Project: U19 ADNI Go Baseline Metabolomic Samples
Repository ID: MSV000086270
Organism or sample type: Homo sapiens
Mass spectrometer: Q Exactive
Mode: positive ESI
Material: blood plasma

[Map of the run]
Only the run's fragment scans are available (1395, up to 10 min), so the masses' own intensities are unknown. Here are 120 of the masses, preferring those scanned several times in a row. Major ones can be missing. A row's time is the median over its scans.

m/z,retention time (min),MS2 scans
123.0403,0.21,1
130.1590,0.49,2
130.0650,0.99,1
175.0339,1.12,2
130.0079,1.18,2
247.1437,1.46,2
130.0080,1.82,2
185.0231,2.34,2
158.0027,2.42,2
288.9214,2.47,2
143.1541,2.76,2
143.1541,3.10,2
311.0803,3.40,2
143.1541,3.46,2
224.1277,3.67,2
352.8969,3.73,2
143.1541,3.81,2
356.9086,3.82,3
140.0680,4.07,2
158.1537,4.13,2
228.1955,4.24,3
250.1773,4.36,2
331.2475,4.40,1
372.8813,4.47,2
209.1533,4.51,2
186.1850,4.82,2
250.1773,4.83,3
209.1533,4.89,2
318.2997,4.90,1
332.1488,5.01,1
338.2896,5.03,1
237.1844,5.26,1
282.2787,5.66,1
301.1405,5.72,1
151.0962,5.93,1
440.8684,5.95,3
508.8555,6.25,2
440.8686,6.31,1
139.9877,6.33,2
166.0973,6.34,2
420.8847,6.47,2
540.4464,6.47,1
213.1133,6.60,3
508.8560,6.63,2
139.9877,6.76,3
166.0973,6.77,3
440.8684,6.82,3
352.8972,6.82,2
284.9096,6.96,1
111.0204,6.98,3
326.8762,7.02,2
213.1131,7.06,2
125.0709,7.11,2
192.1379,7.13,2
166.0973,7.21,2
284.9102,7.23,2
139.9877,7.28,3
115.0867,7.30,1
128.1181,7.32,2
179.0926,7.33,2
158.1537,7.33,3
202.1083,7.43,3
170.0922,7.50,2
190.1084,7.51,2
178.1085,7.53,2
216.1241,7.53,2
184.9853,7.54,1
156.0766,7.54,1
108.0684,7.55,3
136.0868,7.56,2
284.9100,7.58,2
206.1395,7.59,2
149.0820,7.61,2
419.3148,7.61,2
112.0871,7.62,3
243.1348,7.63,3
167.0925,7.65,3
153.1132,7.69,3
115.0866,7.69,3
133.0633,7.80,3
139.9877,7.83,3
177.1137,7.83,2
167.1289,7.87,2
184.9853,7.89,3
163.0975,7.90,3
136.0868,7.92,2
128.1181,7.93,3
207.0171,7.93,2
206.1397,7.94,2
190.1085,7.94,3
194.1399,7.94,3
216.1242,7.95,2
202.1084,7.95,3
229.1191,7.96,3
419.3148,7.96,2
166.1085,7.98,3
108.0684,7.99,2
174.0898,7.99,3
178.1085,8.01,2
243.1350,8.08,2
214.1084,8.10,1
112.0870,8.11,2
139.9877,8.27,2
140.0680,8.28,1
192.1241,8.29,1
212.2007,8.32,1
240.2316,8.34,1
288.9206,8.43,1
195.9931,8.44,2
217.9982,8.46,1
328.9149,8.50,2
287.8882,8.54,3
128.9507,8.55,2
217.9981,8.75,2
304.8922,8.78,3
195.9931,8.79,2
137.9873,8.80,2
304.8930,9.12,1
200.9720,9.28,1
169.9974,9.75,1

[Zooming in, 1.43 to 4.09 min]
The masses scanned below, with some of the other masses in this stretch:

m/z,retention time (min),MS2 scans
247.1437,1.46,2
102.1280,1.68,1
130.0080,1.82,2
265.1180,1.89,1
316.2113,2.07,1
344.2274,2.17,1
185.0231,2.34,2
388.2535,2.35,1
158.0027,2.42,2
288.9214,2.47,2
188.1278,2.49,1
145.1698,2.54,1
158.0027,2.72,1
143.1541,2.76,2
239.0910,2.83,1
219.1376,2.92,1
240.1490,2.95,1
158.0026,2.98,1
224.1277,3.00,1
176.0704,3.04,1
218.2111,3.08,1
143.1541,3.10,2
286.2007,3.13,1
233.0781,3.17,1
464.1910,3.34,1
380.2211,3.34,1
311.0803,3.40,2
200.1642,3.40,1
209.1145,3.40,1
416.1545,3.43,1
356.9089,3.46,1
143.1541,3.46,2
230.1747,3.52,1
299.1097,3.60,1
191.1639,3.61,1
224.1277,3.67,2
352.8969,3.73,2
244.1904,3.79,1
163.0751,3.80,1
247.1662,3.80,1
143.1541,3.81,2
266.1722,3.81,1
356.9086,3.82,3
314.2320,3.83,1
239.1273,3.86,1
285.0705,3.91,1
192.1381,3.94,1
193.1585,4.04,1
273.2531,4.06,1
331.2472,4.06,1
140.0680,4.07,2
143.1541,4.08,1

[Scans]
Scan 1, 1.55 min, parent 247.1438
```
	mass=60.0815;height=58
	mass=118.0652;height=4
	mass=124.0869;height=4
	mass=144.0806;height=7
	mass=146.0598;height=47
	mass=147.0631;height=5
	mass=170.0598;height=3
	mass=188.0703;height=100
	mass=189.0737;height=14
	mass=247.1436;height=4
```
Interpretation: Putatively Hypaphorine (C14H18N2O2, [M+H]+): C[N+](C)(C)C(Cc1c[nH]c2ccccc12)C(=O)[O-]. (Carboxylic acids and derivatives).
Peak assignments:
  60.0815 C3H10N+ protonated trimethylamine
  118.0652 C8H8N+ (piece *c1c[nH]c2ccccc12)
  144.0806 C10H10N+
  146.0598 C9H8NO+
  170.0598 C11H8NO+
  188.0703 C11H10NO2+ loss of C3H9N
  247.1436 precursor

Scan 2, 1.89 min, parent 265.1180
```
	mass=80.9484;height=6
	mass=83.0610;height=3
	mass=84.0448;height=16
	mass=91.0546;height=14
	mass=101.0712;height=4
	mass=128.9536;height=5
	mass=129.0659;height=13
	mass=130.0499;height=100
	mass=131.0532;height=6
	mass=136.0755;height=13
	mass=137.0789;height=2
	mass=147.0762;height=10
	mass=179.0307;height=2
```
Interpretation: C13H16N2O4, seen as [M+H]+. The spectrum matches Phenylacetylglutamine, NC(=O)CCC(NC(=O)Cc1ccccc1)C(=O)O (MSI level 2). (Organic acids and derivatives > Carboxylic acids and derivatives).
Peak assignments:
  83.0610 C4H7N2+
  84.0448 C4H6NO+
  91.0546 C7H7+ benzyl/tropylium
  101.0712 C4H9N2O+
  129.0659 C5H9N2O2+
  130.0499 C5H8NO3+ (piece *C(CCC(N)=O)C(=O)O)
  136.0755 C8H10NO+ (piece *NC(=O)Cc1ccccc1)
  147.0762 C5H11N2O3+ (piece *NC(CCC(N)=O)C(=O)O)

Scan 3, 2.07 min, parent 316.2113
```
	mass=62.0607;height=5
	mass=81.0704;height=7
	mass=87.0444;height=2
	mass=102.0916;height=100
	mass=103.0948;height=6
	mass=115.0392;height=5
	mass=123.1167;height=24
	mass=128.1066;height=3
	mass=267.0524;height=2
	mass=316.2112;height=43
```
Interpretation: C16H30NO5+; most likely C16H29NO5 as [M+H]+. No structure assigned. Confidence 0.90. Likely class: Fatty Acyls.
Ranked candidates for C16H29NO5 [M+H]+:
  COC(=O)CCC(=O)OCCN1C(C)(C)CC(O)CC1(C)C (0.11)
  CC1(C)CC(OC(=O)CCCC(=O)O)CC(C)(C)N1CCO (in silico) (0.03)
  COC(=O)CCC(=O)OC1CC(C)(C)N(CCO)C(C)(C)C1 (in silico) (0.03)
  none of these (0.83)
Peak assignments:
  62.0607 C2H8NO+
  81.0704 C6H9+
  102.0916 C5H12NO+
  115.0392 C5H7O3+
  123.1167 C9H15+
  316.2112 precursor

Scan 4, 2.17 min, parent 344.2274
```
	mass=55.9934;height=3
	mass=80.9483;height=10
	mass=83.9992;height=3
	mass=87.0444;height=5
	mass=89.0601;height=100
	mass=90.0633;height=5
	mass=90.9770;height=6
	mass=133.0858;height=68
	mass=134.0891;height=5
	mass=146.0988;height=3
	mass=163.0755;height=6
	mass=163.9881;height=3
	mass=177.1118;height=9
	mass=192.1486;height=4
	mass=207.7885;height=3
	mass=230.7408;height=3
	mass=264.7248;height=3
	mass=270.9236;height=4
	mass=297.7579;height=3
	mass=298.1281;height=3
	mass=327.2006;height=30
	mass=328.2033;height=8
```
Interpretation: C14H30O8, seen as [M+NH4]+; assigned to heptaethylene glycol, OCCOCCOCCOCCOCCOCCOCCO. Confidence 0.94. Likely class: Organooxygen compounds.
Ranked candidates for C14H30O8 [M+NH4]+:
  heptaethylene glycol, OCCOCCOCCOCCOCCOCCOCCO (0.94)
  none of these (0.06)
Peak assignments:
  87.0444 C4H7O2+
  89.0601 C4H9O2+ (piece *CCOCCO)
  133.0858 C6H13O3+ (piece *CCOCCOCCO)
  163.0755 C10H11O2+
  177.1118 C8H17O4+ (piece *CCOCCOCCOCCO)
  327.2006 C14H31O8+ loss of NH3

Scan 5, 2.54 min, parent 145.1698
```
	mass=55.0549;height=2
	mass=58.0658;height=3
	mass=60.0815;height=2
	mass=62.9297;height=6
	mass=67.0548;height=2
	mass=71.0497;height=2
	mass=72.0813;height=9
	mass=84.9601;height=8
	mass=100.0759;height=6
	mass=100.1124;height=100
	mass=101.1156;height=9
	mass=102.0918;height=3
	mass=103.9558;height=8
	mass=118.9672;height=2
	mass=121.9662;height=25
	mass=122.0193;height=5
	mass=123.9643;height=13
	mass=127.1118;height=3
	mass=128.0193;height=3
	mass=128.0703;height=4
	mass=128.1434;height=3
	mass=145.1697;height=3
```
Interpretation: C8H21N2+; most likely C8H20N2 as [M+H]+. No structure assigned. Confidence 0.92. Likely class: Organonitrogen compounds.
Ranked candidates for C8H20N2 [M+H]+:
  N,N'-diethylbutane-1,4-diamine, CCNCCCCNCC (0.28)
  none of these (0.72)
Peak assignments:
  72.0813 C4H10N+ loss of C4H11N
  100.1124 C6H14N+ loss of C2H7N
  145.1697 precursor

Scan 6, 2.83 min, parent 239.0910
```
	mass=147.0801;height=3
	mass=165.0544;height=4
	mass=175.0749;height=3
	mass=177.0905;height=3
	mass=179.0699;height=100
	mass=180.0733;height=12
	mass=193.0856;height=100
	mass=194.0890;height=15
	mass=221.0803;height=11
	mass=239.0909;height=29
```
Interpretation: C12H15O5+; most likely C12H14O5 as [M+H]+. No structure assigned. Confidence 0.79.
Ranked candidates for C12H14O5 [M+H]+:
  3-carboxy-4-methyl-5-propylene-2-furanpropanoic acid, CC=Cc1oc(CCC(=O)O)c(C(=O)O)c1C (0.40)
  3,4-dimethyl-5-carboxyethyl-2-furanacrylic acid, Cc1c(C=CC(=O)O)oc(CCC(=O)O)c1C (0.05)
  none of these (0.55)
Peak assignments:
  165.0544 C9H9O3+ loss of C3H6O2
  179.0699 C10H11O3+ loss of C2H4O2
  193.0856 C11H13O3+ loss of CH2O2
  221.0803 C12H13O4+ loss of H2O
  239.0909 precursor

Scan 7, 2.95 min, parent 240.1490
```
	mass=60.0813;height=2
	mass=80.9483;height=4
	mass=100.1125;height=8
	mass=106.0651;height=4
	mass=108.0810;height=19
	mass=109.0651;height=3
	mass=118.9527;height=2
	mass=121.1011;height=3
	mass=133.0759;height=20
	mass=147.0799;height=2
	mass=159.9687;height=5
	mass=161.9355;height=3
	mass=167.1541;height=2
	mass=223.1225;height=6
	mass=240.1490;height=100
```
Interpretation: C15H17N3, seen as [M+H]+; assigned to Ditolylguanidine, Cc1ccccc1N=C(N)Nc1ccccc1C. Confidence 0.95. Likely class: Benzene and substituted derivatives.
Ranked candidates for C15H17N3 [M+H]+:
  Ditolylguanidine, Cc1ccccc1N=C(N)Nc1ccccc1C (0.95)
  none of these (0.05)
Peak assignments:
  60.0813 C3H10N+
  106.0651 C7H8N+ (piece *Nc1ccccc1C)
  108.0810 C7H10N+ (piece *Nc1ccccc1C)
  121.1011 C9H13+
  133.0759 C8H9N2+ (piece *C(N)=Nc1ccccc1C)
  147.0799 C8H9N3+•
  223.1225 C15H15N2+ loss of NH3
  240.1490 precursor

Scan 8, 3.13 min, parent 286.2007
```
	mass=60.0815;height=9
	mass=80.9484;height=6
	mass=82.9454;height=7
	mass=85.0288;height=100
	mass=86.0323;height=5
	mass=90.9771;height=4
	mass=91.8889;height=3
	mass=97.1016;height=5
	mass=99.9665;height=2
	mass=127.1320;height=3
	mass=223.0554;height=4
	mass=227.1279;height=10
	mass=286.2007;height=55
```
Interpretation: [M+H]+ of CAR 8:1, C15H27NO4 (rule-based lipid annotation).
Peak assignments:
  60.0815 C3H10N+
  85.0288 C4H5O2+
  97.1016 C7H13+
  227.1279 C12H19O4+ loss of C3H9N
  286.2007 precursor

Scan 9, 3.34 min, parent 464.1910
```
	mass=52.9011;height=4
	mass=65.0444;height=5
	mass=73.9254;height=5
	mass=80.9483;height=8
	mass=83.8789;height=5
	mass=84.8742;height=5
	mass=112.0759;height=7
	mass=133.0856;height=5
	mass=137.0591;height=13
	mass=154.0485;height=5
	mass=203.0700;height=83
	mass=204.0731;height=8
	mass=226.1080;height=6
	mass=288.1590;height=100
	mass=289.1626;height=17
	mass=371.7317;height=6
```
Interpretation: C23H30NO9+; most likely C23H29NO9 as [M+H]+. No structure assigned. Confidence 0.94. Likely class: Organooxygen compounds.
Ranked candidates for C23H29NO9 [M+H]+:
  COc1cc(C=CC=CC(=O)N2CCCCC2)ccc1OC1OC(C(=O)O)C(O)C(O)C1O (in silico) (0.20)
  none of these (0.80)
Peak assignments:
  112.0759 C6H10NO+
  133.0856 C6H13O3+
  137.0591 C8H9O2+
  203.0700 C12H11O3+
  226.1080 C11H16NO4+
  288.1590 C17H22NO3+

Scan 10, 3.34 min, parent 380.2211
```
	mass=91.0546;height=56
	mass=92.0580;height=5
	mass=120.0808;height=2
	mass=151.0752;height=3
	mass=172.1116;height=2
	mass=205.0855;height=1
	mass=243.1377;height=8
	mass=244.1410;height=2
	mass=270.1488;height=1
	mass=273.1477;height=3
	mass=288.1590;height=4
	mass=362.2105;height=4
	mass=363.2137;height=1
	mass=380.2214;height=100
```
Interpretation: [M+H]+, C24H29NO3, c1(CN2CCC(CC3Cc4cc(OC)c(OC)cc4C3=O)CC2)ccccc1, donepezil [level 2]. Class: Organoheterocyclic compounds / Piperidines.
Peak assignments:
  91.0546 C7H7+ benzyl/tropylium
  120.0808 C8H10N+
  151.0752 C9H11O2+
  172.1116 C12H14N+
  205.0855 C12H13O3+ (piece *CC1Cc2cc(OC)c(OC)cc2C1=O)
  243.1377 C16H19O2+
  270.1488 C17H20NO2+
  273.1477 C17H21O3+
  288.1590 C17H22NO3+ (piece *N1CCC(CC2Cc3cc(OC)c(OC)cc3C2=O)CC1)
  362.2105 C24H28NO2+ loss of H2O
  380.2214 precursor

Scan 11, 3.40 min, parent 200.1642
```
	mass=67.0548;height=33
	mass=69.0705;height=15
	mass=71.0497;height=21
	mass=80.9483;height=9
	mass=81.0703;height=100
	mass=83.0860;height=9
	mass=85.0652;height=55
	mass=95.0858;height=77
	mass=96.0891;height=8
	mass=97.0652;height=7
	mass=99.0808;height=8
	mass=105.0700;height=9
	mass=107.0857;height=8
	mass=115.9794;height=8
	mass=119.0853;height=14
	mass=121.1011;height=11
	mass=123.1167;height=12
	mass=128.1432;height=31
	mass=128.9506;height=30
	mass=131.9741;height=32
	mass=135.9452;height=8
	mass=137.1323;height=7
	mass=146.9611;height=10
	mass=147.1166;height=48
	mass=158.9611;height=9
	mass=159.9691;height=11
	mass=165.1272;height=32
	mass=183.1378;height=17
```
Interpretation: Ion formula C11H22NO2+; adduct and structure open. Confidence 0.96.
Peak assignments:
  67.0548 C5H7+
  69.0705 C5H9+
  71.0497 C4H7O+
  81.0703 C6H9+
  83.0860 C6H11+
  85.0652 C5H9O+
  95.0858 C7H11+
  97.0652 C6H9O+
  99.0808 C6H11O+
  105.0700 C8H9+
  107.0857 C8H11+
  119.0853 C9H11+
  121.1011 C9H13+
  123.1167 C9H15+ loss of C2H7NO2
  137.1323 C10H17+ loss of CH5NO2
  147.1166 C11H15+ loss of 2 H2O + NH3
  165.1272 C11H17O+ loss of H2O + NH3
  183.1378 C11H19O2+ loss of NH3

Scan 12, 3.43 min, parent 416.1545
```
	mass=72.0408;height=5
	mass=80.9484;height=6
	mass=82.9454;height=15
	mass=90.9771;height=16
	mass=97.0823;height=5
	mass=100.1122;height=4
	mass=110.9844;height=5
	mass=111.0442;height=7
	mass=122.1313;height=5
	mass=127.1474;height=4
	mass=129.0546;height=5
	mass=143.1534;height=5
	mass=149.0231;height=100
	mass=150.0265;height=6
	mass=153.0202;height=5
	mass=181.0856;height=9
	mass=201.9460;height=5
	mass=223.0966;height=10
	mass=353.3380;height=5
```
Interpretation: Ion formula C18H26NO10+; adduct and structure open. This ion alone may not settle the call. Confidence 0.95.
Peak assignments:
  100.1122 C6H14N+
  111.0442 C6H7O2+
  127.1474 C9H19+
  129.0546 C6H9O3+
  149.0231 C8H5O3+
  181.0856 C10H13O3+
  223.0966 C12H15O4+

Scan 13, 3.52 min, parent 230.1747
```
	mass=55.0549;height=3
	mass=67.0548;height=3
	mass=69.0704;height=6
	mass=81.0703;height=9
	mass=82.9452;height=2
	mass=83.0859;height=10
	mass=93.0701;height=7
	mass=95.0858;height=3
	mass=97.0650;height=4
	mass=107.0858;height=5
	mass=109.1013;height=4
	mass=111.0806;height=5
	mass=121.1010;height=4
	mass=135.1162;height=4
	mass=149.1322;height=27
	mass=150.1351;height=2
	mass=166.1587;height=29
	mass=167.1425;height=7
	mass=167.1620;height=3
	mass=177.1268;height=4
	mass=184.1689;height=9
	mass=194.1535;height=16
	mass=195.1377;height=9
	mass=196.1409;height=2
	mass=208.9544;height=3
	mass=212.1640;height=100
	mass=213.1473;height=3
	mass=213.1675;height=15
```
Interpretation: C12H24NO3+; most likely C12H23NO3 as [M+H]+. No structure assigned. Confidence 0.96. Likely class: Fatty Acyls.
Ranked candidates for C12H23NO3 [M+H]+:
  12-amino-12-oxododecanoic acid, NC(=O)CCCCCCCCCCC(=O)O (in silico) (0.21)
  none of these (0.79)
Peak assignments:
  69.0704 C5H9+
  81.0703 C6H9+
  83.0859 C6H11+
  93.0701 C7H9+
  107.0858 C8H11+
  109.1013 C8H13+
  111.0806 C7H11O+
  121.1010 C9H13+
  149.1322 C11H17+
  166.1587 C11H20N+ loss of CH2O2 + H2O
  167.1425 C11H19O+ loss of CH5NO2
  177.1268 C12H17O+ loss of 2 H2O + NH3
  184.1689 C11H22NO+ loss of CH2O2
  194.1535 C12H20NO+ loss of 2 H2O
  195.1377 C12H19O2+ loss of H2O + NH3
  212.1640 C12H22NO2+ loss of H2O

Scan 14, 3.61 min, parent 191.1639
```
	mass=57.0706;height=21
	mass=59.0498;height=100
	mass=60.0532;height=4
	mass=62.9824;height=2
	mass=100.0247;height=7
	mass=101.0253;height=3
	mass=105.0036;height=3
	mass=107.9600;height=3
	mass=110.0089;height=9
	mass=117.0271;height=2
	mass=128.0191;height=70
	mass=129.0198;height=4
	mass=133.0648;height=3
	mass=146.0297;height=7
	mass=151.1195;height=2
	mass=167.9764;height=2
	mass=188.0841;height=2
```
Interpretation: C10H23O3+; most likely C10H22O3 as [M+H]+. No structure assigned. Confidence 0.92. Likely class: Organooxygen compounds.
Ranked candidates for C10H22O3 [M+H]+:
  1-(1-butoxypropan-2-yloxy)propan-2-ol, CCCCOCC(C)OCC(C)O (0.27)
  2-(2-butoxypropoxy)propan-1-ol, CCCCOC(C)COC(C)CO (0.05)
  3-(3-butoxypropoxy)propan-1-ol, CCCCOCCCOCCCO (in silico) (0.03)
  1-(2-butoxypropoxy)propan-2-ol, CCCCOC(C)COCC(C)O (0.03)
  none of these (0.62)
Peak assignments:
  57.0706 C4H9+
  59.0498 C3H7O+

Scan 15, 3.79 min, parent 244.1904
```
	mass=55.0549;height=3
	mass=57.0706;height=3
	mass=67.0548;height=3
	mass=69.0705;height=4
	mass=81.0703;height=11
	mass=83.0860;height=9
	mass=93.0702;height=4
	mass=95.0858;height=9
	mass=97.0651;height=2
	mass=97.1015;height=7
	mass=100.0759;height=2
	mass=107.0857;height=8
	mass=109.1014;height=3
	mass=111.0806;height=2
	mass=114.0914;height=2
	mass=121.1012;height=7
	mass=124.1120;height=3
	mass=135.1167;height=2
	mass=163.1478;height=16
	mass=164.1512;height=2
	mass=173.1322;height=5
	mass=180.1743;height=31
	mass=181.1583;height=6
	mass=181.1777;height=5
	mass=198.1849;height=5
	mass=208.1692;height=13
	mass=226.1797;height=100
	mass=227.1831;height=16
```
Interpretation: C13H26NO3+; most likely C13H25NO3 as [M+H]+. No structure assigned. Confidence 0.98. Likely class: Fatty Acyls.
Ranked candidates for C13H25NO3 [M+H]+:
  13-amino-13-oxotridecanoic acid, NC(=O)CCCCCCCCCCCC(=O)O (in silico) (0.21)
  none of these (0.79)
Peak assignments:
  81.0703 C6H9+
  83.0860 C6H11+
  95.0858 C7H11+
  97.1015 C7H13+
  107.0857 C8H11+
  121.1012 C9H13+
  163.1478 C12H19+
  173.1322 C13H17+
  180.1743 C12H22N+ loss of CH2O2 + H2O
  181.1583 C12H21O+ loss of CH5NO2
  198.1849 C12H24NO+ loss of CH2O2
  208.1692 C13H22NO+ loss of 2 H2O
  226.1797 C13H24NO2+ loss of H2O

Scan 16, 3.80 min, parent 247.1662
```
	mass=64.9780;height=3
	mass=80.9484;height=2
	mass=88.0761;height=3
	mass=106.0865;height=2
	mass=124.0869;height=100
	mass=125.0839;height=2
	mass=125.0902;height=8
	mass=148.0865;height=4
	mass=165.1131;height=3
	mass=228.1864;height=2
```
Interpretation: Ion formula C12H19N6+; adduct and structure open. Confidence 0.92.
Peak assignments:
  124.0869 C6H10N3+

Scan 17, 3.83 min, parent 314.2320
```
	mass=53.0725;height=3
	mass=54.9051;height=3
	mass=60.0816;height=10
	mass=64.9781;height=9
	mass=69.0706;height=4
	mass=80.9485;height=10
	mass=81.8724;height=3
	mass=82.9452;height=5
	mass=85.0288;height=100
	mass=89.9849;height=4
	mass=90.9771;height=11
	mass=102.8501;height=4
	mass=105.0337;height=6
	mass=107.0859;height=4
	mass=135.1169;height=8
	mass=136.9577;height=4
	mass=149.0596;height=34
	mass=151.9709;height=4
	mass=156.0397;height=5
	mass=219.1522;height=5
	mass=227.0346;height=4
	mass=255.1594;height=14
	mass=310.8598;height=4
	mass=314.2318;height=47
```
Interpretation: acylcarnitine; CAR 10:1; C17H31NO4; [M+H]+.
Peak assignments:
  60.0816 C3H10N+
  85.0288 C4H5O2+
  105.0337 C7H5O+
  135.1169 C10H15+
  149.0596 C9H9O2+
  255.1594 C14H23O4+ loss of C3H9N
  314.2318 precursor

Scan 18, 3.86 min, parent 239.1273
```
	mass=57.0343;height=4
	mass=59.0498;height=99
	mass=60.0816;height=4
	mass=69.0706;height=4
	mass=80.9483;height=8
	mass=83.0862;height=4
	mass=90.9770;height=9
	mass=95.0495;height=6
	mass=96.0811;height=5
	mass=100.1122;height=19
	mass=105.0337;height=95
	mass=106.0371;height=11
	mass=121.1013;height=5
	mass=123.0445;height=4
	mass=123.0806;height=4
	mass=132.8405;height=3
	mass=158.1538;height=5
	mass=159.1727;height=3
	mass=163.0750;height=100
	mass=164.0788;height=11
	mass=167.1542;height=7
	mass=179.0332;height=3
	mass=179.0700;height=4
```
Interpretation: C13H19O4+; most likely C13H18O4 as [M+H]+. No structure assigned. Confidence 0.98. Likely class: Benzene and substituted derivatives.
Ranked candidates for C13H18O4 [M+H]+:
  1-(1-hydroxypropan-2-yloxy)propan-2-yl benzoate, CC(CO)OCC(C)OC(=O)c1ccccc1 (0.05)
  3-(3-hydroxypropoxy)propyl benzoate, O=C(OCCCOCCCO)c1ccccc1 (0.04)
  1-(2-hydroxypropoxy)propan-2-yl benzoate, CC(O)COCC(C)OC(=O)c1ccccc1 (0.03)
  none of these (0.88)
Peak assignments:
  59.0498 C3H7O+
  95.0495 C6H7O+
  105.0337 C7H5O+
  121.1013 C9H13+
  123.0445 C7H7O2+
  163.0750 C10H11O2+ loss of C3H8O2

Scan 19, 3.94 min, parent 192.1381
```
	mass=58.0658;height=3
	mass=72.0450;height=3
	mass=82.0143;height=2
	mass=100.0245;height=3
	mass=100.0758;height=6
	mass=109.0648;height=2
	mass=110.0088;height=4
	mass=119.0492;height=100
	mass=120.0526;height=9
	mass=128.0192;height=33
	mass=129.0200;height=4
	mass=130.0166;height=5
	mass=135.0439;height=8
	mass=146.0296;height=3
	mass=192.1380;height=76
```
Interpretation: Ion formula C12H18NO+; adduct and structure open. Confidence 1.00. Likely class: Benzene and substituted derivatives.
Peak assignments:
  100.0758 C5H10NO+ loss of C7H8
  119.0492 C8H7O+ loss of C4H11N
  192.1380 precursor

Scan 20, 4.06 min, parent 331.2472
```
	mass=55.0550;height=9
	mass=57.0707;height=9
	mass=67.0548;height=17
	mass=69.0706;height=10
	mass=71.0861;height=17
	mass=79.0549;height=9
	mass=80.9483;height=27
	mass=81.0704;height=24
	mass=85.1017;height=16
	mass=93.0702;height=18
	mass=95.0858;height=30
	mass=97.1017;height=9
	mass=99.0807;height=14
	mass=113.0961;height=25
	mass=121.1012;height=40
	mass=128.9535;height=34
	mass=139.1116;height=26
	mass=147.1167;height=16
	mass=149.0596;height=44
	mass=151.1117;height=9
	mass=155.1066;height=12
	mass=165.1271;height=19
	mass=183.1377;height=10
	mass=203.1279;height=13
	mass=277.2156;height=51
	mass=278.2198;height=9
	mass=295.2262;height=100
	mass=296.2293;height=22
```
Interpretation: C18H35O5+; most likely C18H34O5 as [M+H]+. No structure assigned. Confidence 0.97.
Peak assignments:
  55.0550 C4H7+
  57.0707 C4H9+
  67.0548 C5H7+
  69.0706 C5H9+
  71.0861 C5H11+
  79.0549 C6H7+
  81.0704 C6H9+
  85.1017 C6H13+
  93.0702 C7H9+
  95.0858 C7H11+
  97.1017 C7H13+
  99.0807 C6H11O+
  113.0961 C7H13O+
  121.1012 C9H13+
  139.1116 C9H15O+
  147.1167 C11H15+
  149.0596 C9H9O2+
  151.1117 C10H15O+
  155.1066 C9H15O2+
  165.1271 C11H17O+
  183.1377 C11H19O2+
  203.1279 C10H19O4+
  277.2156 C18H29O2+ loss of 3 H2O
  295.2262 C18H31O3+ loss of 2 H2O

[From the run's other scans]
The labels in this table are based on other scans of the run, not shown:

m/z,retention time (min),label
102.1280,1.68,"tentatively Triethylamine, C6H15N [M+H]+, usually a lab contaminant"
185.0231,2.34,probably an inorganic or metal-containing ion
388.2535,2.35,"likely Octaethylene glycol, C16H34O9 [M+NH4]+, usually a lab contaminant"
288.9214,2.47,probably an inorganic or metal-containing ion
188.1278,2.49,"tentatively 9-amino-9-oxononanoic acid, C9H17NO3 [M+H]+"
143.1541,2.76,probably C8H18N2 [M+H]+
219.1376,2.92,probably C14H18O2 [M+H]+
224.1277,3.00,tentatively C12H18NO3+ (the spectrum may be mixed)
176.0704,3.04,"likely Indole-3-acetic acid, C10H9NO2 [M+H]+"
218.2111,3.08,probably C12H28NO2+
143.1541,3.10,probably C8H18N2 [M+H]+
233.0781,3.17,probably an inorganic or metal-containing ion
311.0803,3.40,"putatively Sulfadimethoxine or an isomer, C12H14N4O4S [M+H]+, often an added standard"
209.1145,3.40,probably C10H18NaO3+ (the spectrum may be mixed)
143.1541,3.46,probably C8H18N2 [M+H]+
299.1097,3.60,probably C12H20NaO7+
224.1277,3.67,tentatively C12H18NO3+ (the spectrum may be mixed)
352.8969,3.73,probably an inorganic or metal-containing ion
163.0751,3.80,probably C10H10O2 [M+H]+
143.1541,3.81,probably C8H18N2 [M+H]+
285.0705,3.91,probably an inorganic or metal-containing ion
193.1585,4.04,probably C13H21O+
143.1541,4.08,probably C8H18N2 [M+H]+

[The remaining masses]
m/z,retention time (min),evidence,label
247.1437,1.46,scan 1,"putatively Hypaphorine, C14H18N2O2 [M+H]+"
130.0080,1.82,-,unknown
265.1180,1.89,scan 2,"putatively Phenylacetylglutamine, C13H16N2O4 [M+H]+"
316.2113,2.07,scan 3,probably C16H29NO5 [M+H]+
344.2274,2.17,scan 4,"heptaethylene glycol, C14H30O8 [M+NH4]+, usually a lab contaminant"
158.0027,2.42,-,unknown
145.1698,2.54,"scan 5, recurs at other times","probably C8H20N2 [M+H]+ (perhaps background, or a peak's tail)"
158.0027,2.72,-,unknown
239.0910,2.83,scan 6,probably C12H14O5 [M+H]+
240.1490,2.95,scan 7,"Ditolylguanidine, C15H17N3 [M+H]+, usually a lab contaminant"
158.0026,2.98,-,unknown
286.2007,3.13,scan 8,"CAR 8:1, C15H27NO4 [M+H]+"
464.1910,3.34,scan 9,probably C23H29NO9 [M+H]+
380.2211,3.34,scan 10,"putatively donepezil, C24H29NO3 [M+H]+"
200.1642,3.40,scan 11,C11H22NO2+
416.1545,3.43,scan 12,probably C18H26NO10+
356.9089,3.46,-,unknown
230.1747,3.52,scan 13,probably C12H23NO3 [M+H]+
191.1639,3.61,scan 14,probably C10H22O3 [M+H]+
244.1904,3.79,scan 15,probably C13H25NO3 [M+H]+
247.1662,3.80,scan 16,C12H19N6+
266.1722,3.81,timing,probably [M+Na]+ of the molecule that gives 244.1904 (C13H25NO3)
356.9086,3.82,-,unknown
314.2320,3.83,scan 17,"CAR 10:1, C17H31NO4 [M+H]+"
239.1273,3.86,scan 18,probably C13H18O4 [M+H]+
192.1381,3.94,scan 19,C12H18NO+
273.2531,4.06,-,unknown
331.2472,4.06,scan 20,probably C18H34O5 [M+H]+
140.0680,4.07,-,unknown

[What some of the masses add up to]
- At 3.79 min, 2 masses probably come from one molecule, C13H25NO3: 244.1904 [M+H]+ and 266.1722 [M+Na]+.